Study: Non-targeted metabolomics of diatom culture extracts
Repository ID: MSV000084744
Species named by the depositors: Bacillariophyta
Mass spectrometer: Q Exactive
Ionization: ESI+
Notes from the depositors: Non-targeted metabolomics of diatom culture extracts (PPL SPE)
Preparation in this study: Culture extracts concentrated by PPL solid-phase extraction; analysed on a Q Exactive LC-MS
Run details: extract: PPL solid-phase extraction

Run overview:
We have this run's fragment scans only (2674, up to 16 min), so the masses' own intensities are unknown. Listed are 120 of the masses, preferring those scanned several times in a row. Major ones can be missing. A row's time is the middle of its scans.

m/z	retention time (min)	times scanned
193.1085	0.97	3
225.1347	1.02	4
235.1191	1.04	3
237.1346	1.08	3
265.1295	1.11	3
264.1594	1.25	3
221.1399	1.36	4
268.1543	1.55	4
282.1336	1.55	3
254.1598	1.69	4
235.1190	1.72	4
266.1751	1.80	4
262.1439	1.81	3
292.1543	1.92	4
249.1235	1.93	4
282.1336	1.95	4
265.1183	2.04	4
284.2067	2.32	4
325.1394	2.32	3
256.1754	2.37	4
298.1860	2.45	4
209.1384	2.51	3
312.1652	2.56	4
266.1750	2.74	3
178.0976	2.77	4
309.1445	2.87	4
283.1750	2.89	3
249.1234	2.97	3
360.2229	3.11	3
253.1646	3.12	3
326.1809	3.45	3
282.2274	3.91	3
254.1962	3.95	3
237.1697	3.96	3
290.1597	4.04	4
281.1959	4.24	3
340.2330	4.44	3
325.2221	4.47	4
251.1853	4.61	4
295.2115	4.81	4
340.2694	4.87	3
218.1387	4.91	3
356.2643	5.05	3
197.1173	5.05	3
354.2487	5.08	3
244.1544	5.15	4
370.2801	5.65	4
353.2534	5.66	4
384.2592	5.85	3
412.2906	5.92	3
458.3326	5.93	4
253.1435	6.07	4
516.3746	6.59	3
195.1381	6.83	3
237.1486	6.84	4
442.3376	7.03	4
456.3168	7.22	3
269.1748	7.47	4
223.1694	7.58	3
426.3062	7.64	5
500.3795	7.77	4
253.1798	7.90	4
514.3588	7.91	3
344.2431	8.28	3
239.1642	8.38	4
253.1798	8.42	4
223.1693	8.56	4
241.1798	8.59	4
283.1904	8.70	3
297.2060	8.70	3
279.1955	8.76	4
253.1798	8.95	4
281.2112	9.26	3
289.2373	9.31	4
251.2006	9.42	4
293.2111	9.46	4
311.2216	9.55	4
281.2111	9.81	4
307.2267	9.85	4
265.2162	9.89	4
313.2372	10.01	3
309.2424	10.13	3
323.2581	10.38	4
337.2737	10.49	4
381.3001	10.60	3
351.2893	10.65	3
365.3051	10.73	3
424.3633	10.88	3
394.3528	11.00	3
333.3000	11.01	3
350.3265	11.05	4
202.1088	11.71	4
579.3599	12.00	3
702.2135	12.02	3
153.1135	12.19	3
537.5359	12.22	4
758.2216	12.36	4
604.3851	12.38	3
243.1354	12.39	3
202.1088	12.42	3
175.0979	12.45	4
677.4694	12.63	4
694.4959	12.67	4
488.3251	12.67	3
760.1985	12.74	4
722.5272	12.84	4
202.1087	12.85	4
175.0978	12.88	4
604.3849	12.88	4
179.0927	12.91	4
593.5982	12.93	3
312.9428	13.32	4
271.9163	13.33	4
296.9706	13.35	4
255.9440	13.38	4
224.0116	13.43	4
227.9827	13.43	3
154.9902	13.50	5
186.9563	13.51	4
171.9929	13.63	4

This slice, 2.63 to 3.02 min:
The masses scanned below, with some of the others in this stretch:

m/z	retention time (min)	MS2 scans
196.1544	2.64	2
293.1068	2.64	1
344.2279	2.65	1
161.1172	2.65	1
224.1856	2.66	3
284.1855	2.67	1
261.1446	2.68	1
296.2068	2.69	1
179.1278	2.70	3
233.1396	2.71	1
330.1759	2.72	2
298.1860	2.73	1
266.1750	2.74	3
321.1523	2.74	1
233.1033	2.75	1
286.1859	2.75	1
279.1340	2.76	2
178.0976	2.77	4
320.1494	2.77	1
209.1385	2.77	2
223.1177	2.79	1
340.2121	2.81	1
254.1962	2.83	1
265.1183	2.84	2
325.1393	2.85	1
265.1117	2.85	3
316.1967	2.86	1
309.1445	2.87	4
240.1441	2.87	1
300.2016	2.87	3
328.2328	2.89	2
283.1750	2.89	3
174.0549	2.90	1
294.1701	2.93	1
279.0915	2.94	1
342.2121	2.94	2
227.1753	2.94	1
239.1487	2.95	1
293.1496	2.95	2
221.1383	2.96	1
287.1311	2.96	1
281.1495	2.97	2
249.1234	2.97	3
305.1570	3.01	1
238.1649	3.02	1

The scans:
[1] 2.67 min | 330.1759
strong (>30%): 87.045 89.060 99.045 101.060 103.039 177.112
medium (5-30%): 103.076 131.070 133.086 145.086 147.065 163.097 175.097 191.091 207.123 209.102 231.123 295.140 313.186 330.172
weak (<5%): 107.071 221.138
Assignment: Ion C12H28NO9+, likely [M+NH4]+ of C12H24O9; structure open.
Peak assignments:
87.045 C4H7O2+
89.060 C4H9O2+
99.045 C5H7O2+
101.060 C5H9O2+
103.039 C4H7O3+
103.076 C5H11O2+
107.071 C4H11O3+
131.070 C6H11O3+
133.086 C6H13O3+ loss of C6H15NO6
145.086 C7H13O3+
147.065 C6H11O4+
163.097 C7H15O4+ loss of C5H13NO5
175.097 C8H15O4+
177.112 C8H17O4+ loss of C4H11NO5
207.123 C9H19O5+ loss of C3H9NO4
209.102 C8H17O6+ loss of C4H11NO3
221.138 C10H21O5+ loss of C2H7NO4
231.123 C11H19O5+
295.140 C12H23O8+ loss of H2O + NH3

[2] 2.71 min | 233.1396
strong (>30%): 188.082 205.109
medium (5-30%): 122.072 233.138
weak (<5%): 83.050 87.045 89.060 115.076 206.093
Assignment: The ion is best explained as C12H17N4O+.
Peak assignments:
83.050 C5H7O+ loss of C7H10N4
122.072 C6H8N3+ loss of C6H9NO
188.082 C10H10N3O+ loss of C2H7N
205.109 C10H13N4O+ loss of C2H4

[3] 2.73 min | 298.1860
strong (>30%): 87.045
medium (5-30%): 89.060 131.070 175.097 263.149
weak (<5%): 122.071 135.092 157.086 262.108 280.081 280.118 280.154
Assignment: Ion C12H28NO7+, likely [M+NH4]+ of C12H24O7; structure open.
Peak assignments:
87.045 C4H7O2+
89.060 C4H9O2+
131.070 C6H11O3+
263.149 C12H23O6+ loss of H2O + NH3

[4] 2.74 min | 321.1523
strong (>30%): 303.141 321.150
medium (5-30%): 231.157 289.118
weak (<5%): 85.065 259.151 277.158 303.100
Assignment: The ion is C17H22NO5+. What was isolated is the M+1 isotope of that ion.

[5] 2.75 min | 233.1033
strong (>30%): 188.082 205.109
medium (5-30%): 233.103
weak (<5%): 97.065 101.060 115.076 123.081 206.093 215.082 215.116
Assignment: The ion is C11H13N4O2+.
Peak assignments:
188.082 C10H10N3O+ loss of CH3NO
205.109 C10H13N4O+ loss of CO
206.093 C10H12N3O2+ loss of HCN
233.103 precursor

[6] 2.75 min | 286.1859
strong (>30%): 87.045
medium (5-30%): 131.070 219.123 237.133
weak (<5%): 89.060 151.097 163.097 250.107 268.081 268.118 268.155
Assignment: Ion C11H28NO7+, likely [M+NH4]+ of C11H24O7; structure open.
Peak assignments:
87.045 C4H7O2+
131.070 C6H11O3+
219.123 C10H19O5+
237.133 C10H21O6+
Possible structures for C11H24O7 [M+NH4]+ (probability):
COC(O)COCCOCCOCCOCCO 23%
not listed 77%

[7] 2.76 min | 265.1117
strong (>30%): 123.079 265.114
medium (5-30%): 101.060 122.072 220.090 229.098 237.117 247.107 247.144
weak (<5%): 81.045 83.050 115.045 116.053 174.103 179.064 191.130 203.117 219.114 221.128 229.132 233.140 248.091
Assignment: The ion is C12H17N4OS+.
Peak assignments:
81.045 C4H5N2+ loss of C8H12N2OS
83.050 C5H7O+ loss of C7H10N4S
116.053 C5H10NS+ loss of C7H7N3O
122.072 C6H8N3+ loss of C6H9NOS
174.103 C10H12N3+ loss of C2H5NOS
179.064 C9H11N2S+ loss of C3H6N2O
191.130 C10H15N4+ loss of C2H2OS
220.090 C11H14N3S+ loss of CH3NO
233.140 C12H17N4O+ loss of S
237.117 C11H17N4S+ loss of CO
265.114 precursor

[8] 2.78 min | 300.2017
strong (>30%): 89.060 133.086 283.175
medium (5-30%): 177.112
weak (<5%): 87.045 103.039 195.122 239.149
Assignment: Hexaethylene glycol, OCCOCCOCCOCCOCCOCCO; C12H26O7, [M+NH4]+. No standard was run.
Peak assignments:
89.060 C4H9O2+
133.086 C6H13O3+
Possible structures for C12H26O7 [M+NH4]+ (probability):
Hexaethylene glycol, OCCOCCOCCOCCOCCOCCO 95%
not listed 5%

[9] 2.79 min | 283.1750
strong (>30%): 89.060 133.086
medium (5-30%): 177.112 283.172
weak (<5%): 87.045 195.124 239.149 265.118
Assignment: Comes out with scan 8, and the two masses fit one molecule, C12H26O7, as [M+NH4]+ there and [M+H]+ here. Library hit: Hexaethylene glycol; C12H26O7; [M+H]+; OCCOCCOCCOCCOCCOCCO.
Peak assignments:
87.045 C4H7O2+
89.060 C4H9O2+ loss of C8H18O5
133.086 C6H13O3+ loss of C6H14O4
177.112 C8H17O4+ loss of C4H10O3
195.124 C8H19O5+ loss of C4H8O2
239.149 C10H23O6+ loss of C2H4O

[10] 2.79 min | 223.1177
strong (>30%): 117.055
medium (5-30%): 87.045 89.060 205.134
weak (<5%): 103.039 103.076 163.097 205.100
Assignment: Ion C9H19O6+, likely [M+H]+ of C9H18O6; structure open.
Peak assignments:
87.045 C4H7O2+ loss of C5H12O4
89.060 C4H9O2+ loss of C5H10O4
117.055 C5H9O3+ loss of C4H10O3
Possible structures for C9H18O6 [M+H]+ (probability):
methyl 2-[2-[2-(2-hydroxyethoxy)ethoxy]ethoxy]acetate, COC(=O)COCCOCCOCCO 22%
2-[2-(2-hydroxyethoxy)ethoxy]ethyl 2-methoxyacetate, COCC(=O)OCCOCCOCCO 12%
not listed 66%

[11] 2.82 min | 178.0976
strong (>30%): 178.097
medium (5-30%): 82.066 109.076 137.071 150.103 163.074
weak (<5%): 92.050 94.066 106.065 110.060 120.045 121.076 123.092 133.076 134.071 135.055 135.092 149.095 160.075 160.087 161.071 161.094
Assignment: The ion is C9H12N3O+.
Peak assignments:
82.066 C5H8N+ loss of C4H4N2O
92.050 C6H6N+ loss of C3H6N2O
94.066 C6H8N+ loss of C3H4N2O
106.065 C7H8N+ loss of C2H4N2O
109.076 C6H9N2+ loss of C3H3NO
110.060 C6H8NO+ loss of C3H4N2
120.045 C7H6NO+ loss of C2H6N2
121.076 C7H9N2+ loss of C2H3NO
133.076 C8H9N2+ loss of CH3NO
134.071 C7H8N3+ loss of C2H4O
135.055 C7H7N2O+ loss of C2H5N
137.071 C7H9N2O+ loss of C2H3N
150.103 C8H12N3+ loss of CO
160.087 C9H10N3+ loss of H2O
161.071 C9H9N2O+ loss of NH3
163.074 C8H9N3O+•
178.097 precursor

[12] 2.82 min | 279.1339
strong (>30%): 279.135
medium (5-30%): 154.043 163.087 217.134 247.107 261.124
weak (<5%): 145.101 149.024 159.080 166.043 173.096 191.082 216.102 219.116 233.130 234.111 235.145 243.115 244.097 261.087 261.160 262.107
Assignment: The ion is C14H19N2O4+.
Peak assignments:
145.101 C11H13+ loss of C3H6N2O4
149.024 C8H5O3+ loss of C6H14N2O
159.080 C11H11O+ loss of C3H8N2O3
163.087 C9H11N2O+ loss of C5H8O3
173.096 C12H13O+ loss of C2H6N2O3
191.082 C10H11N2O2+ loss of C4H8O2
216.102 C13H14NO2+ loss of CH5NO2
217.134 C13H17N2O+ loss of CH2O3
235.145 C13H19N2O2+ loss of CO2
244.097 C14H14NO3+ loss of H2O + NH3
261.124 C14H17N2O3+ loss of H2O
279.135 precursor

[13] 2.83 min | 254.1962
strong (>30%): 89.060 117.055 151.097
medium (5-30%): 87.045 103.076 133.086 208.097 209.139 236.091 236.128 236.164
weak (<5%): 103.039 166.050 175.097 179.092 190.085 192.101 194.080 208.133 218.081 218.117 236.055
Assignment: Ion C11H28NO5+, likely [M+NH4]+ of C11H24O5; structure open.
Peak assignments:
87.045 C4H7O2+
89.060 C4H9O2+
103.076 C5H11O2+
117.055 C5H9O3+
133.086 C6H13O3+
151.097 C6H15O4+ loss of C5H13NO
209.139 C9H21O5+ loss of C2H7N

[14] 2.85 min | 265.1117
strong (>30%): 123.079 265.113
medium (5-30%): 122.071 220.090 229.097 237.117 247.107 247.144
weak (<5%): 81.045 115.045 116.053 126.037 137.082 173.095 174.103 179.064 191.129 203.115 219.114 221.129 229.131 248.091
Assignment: The ion is C12H17N4OS+.
Peak assignments:
81.045 C4H5N2+ loss of C8H12N2OS
116.053 C5H10NS+ loss of C7H7N3O
122.071 C6H8N3+ loss of C6H9NOS
126.037 C6H8NS+ loss of C6H9N3O
137.082 C6H9N4+ loss of C6H8OS
174.103 C10H12N3+ loss of C2H5NOS
179.064 C9H11N2S+ loss of C3H6N2O
191.129 C10H15N4+ loss of C2H2OS
220.090 C11H14N3S+ loss of CH3NO
237.117 C11H17N4S+ loss of CO
265.113 precursor

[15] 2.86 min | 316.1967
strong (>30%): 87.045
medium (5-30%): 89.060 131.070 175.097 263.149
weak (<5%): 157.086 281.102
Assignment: Tentative composition C12H30NO8+.
Peak assignments:
87.045 C4H7O2+
89.060 C4H9O2+
131.070 C6H11O3+
263.149 C12H23O6+ loss of 2 H2O + NH3

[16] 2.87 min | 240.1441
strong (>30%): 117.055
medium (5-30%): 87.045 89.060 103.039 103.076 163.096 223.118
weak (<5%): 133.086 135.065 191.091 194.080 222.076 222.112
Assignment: Comes out with scan 10, and the two masses fit one molecule, C9H18O6, as [M+H]+ there and [M+NH4]+ here. That would make the ion C9H22NO6+.
Peak assignments:
87.045 C4H7O2+
89.060 C4H9O2+ loss of C5H13NO4
103.039 C4H7O3+
103.076 C5H11O2+ loss of C4H11NO4
117.055 C5H9O3+
163.096 C7H15O4+ loss of C2H7NO2
223.118 C9H19O6+ loss of NH3
Possible structures for C9H18O6 [M+NH4]+ (probability):
methyl 2-[2-[2-(2-hydroxyethoxy)ethoxy]ethoxy]acetate, COC(=O)COCCOCCOCCO 44%
2-[2-(2-hydroxyethoxy)ethoxy]ethyl 2-methoxyacetate, COCC(=O)OCCOCCOCCO 4%
not listed 52%

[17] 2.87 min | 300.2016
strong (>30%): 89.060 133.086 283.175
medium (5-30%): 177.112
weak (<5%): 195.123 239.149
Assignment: Hexaethylene glycol, OCCOCCOCCOCCOCCOCCO; C12H26O7, [M+NH4]+. No standard was run.
Peak assignments:
89.060 C4H9O2+
133.086 C6H13O3+
195.123 C8H19O5+ loss of C4H11NO2
Possible structures for C12H26O7 [M+NH4]+ (probability):
Hexaethylene glycol, OCCOCCOCCOCCOCCOCCO 95%
not listed 5%

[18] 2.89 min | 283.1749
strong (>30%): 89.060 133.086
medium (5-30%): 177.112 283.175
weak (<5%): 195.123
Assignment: Elutes with scan 8, and together they fit one molecule, C12H26O7, as [M+NH4]+ there and [M+H]+ here. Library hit: Hexaethylene glycol; C12H26O7; [M+H]+; OCCOCCOCCOCCOCCOCCO.
Peak assignments:
89.060 C4H9O2+ loss of C8H18O5
133.086 C6H13O3+ loss of C6H14O4
177.112 C8H17O4+ loss of C4H10O3
195.123 C8H19O5+ loss of C4H8O2
283.175 precursor

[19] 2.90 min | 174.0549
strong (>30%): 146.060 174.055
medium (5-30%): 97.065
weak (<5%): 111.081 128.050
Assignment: The ion is C10H8NO2+.
Peak assignments:
128.050 C9H6N+ loss of CH2O2
146.060 C9H8NO+ loss of CO
174.055 precursor

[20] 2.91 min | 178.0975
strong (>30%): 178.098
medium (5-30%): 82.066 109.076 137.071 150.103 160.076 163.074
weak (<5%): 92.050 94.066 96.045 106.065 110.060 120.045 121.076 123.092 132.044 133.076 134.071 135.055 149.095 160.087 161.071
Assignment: The ion is C9H12N3O+.
Peak assignments:
82.066 C5H8N+ loss of C4H4N2O
92.050 C6H6N+ loss of C3H6N2O
94.066 C6H8N+ loss of C3H4N2O
96.045 C5H6NO+ loss of C4H6N2
106.065 C7H8N+ loss of C2H4N2O
109.076 C6H9N2+ loss of C3H3NO
110.060 C6H8NO+ loss of C3H4N2
120.045 C7H6NO+ loss of C2H6N2
121.076 C7H9N2+ loss of C2H3NO
132.044 C8H6NO+ loss of CH6N2
133.076 C8H9N2+ loss of CH3NO
134.071 C7H8N3+ loss of C2H4O
135.055 C7H7N2O+ loss of C2H5N
137.071 C7H9N2O+ loss of C2H3N
150.103 C8H12N3+ loss of CO
160.087 C9H10N3+ loss of H2O
161.071 C9H9N2O+ loss of NH3
163.074 C8H9N3O+•
178.098 precursor

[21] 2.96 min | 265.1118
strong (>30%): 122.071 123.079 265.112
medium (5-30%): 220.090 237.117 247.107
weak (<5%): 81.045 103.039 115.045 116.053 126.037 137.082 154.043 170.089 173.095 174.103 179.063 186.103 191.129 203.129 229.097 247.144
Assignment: The ion is C12H17N4OS+.
Peak assignments:
81.045 C4H5N2+ loss of C8H12N2OS
116.053 C5H10NS+ loss of C7H7N3O
122.071 C6H8N3+ loss of C6H9NOS
126.037 C6H8NS+ loss of C6H9N3O
137.082 C6H9N4+ loss of C6H8OS
174.103 C10H12N3+ loss of C2H5NOS
179.063 C9H11N2S+ loss of C3H6N2O
191.129 C10H15N4+ loss of C2H2OS
220.090 C11H14N3S+ loss of CH3NO
237.117 C11H17N4S+ loss of CO
265.112 precursor

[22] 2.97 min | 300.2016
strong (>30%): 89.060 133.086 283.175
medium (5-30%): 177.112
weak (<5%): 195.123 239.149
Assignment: Hexaethylene glycol, OCCOCCOCCOCCOCCOCCO; C12H26O7, [M+NH4]+. No standard was run.
Peak assignments:
89.060 C4H9O2+
133.086 C6H13O3+
195.123 C8H19O5+ loss of C4H11NO2
Possible structures for C12H26O7 [M+NH4]+ (probability):
Hexaethylene glycol, OCCOCCOCCOCCOCCOCCO 95%
not listed 5%

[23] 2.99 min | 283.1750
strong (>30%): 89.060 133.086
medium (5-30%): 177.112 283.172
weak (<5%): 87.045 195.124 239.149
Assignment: This mass peaks at the same time as that of scan 8, and the two masses fit one molecule, C12H26O7, as [M+NH4]+ there and [M+H]+ here. Level 2: Hexaethylene glycol | C12H26O7 | [M+H]+ | OCCOCCOCCOCCOCCOCCO.
Peak assignments:
87.045 C4H7O2+
89.060 C4H9O2+ loss of C8H18O5
133.086 C6H13O3+ loss of C6H14O4
177.112 C8H17O4+ loss of C4H10O3
195.124 C8H19O5+ loss of C4H8O2
239.149 C10H23O6+ loss of C2H4O

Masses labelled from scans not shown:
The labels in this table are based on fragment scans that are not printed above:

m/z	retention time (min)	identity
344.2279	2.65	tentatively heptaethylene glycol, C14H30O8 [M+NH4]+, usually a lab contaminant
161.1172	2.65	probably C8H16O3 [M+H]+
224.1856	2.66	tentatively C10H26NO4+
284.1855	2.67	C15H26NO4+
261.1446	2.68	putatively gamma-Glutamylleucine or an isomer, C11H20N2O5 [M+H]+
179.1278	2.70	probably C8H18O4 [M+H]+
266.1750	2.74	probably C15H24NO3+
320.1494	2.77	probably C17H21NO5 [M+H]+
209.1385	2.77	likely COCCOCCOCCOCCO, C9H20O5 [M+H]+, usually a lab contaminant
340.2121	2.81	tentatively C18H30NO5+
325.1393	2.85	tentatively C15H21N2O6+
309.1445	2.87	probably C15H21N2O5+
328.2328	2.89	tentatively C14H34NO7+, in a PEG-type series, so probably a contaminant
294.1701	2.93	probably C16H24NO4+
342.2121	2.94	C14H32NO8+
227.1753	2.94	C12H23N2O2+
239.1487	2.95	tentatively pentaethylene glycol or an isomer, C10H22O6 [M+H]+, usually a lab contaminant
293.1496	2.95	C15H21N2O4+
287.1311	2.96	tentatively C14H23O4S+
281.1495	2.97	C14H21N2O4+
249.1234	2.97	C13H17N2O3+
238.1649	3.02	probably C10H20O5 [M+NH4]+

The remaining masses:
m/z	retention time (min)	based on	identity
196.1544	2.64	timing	probably [M+NH4]+ of the molecule that gives 179.1278 (C8H18O4)
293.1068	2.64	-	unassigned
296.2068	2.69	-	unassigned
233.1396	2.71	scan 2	C12H17N4O+
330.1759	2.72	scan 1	probably C12H24O9 [M+NH4]+
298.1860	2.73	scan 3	probably C12H24O7 [M+NH4]+
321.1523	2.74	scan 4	perhaps an isotope peak of C17H22NO5+
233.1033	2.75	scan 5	C11H13N4O2+
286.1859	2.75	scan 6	probably C11H24O7 [M+NH4]+
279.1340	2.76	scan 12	C14H19N2O4+
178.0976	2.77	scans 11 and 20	C9H12N3O+
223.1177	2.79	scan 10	probably C9H18O6 [M+H]+
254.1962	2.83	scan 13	probably C11H24O5 [M+NH4]+
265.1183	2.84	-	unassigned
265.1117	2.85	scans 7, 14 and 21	C12H17N4OS+
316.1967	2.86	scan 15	tentatively C12H30NO8+
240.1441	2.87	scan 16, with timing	probably [M+NH4]+ of the molecule that gives 223.1177 (C9H18O6)
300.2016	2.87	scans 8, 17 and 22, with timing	probably [M+NH4]+ of the molecule that gives 283.1750 (putatively Hexaethylene glycol), usually a lab contaminant
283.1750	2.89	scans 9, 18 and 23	putatively Hexaethylene glycol, C12H26O7 [M+H]+, usually a lab contaminant
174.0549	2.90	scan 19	C10H8NO2+
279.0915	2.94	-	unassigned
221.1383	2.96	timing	probably [M+H]+ of the molecule that gives 238.1649 (C10H20O5)
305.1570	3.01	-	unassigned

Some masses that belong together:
- At 2.70 min, 2 masses probably come from one molecule, C8H18O4: 179.1278 [M+H]+ and 196.1544 [M+NH4]+.
- At 2.79 min, 2 masses probably come from one molecule, C9H18O6: 223.1177 [M+H]+ and 240.1441 [M+NH4]+.
- At 2.89 min, 2 masses probably come from one molecule, putatively Hexaethylene glycol (C12H26O7), usually a lab contaminant: 283.1750 [M+H]+ and 300.2016 [M+NH4]+.
- At 3.02 min, 2 masses probably come from one molecule, C10H20O5: 238.1649 [M+NH4]+ and 221.1383 [M+H]+.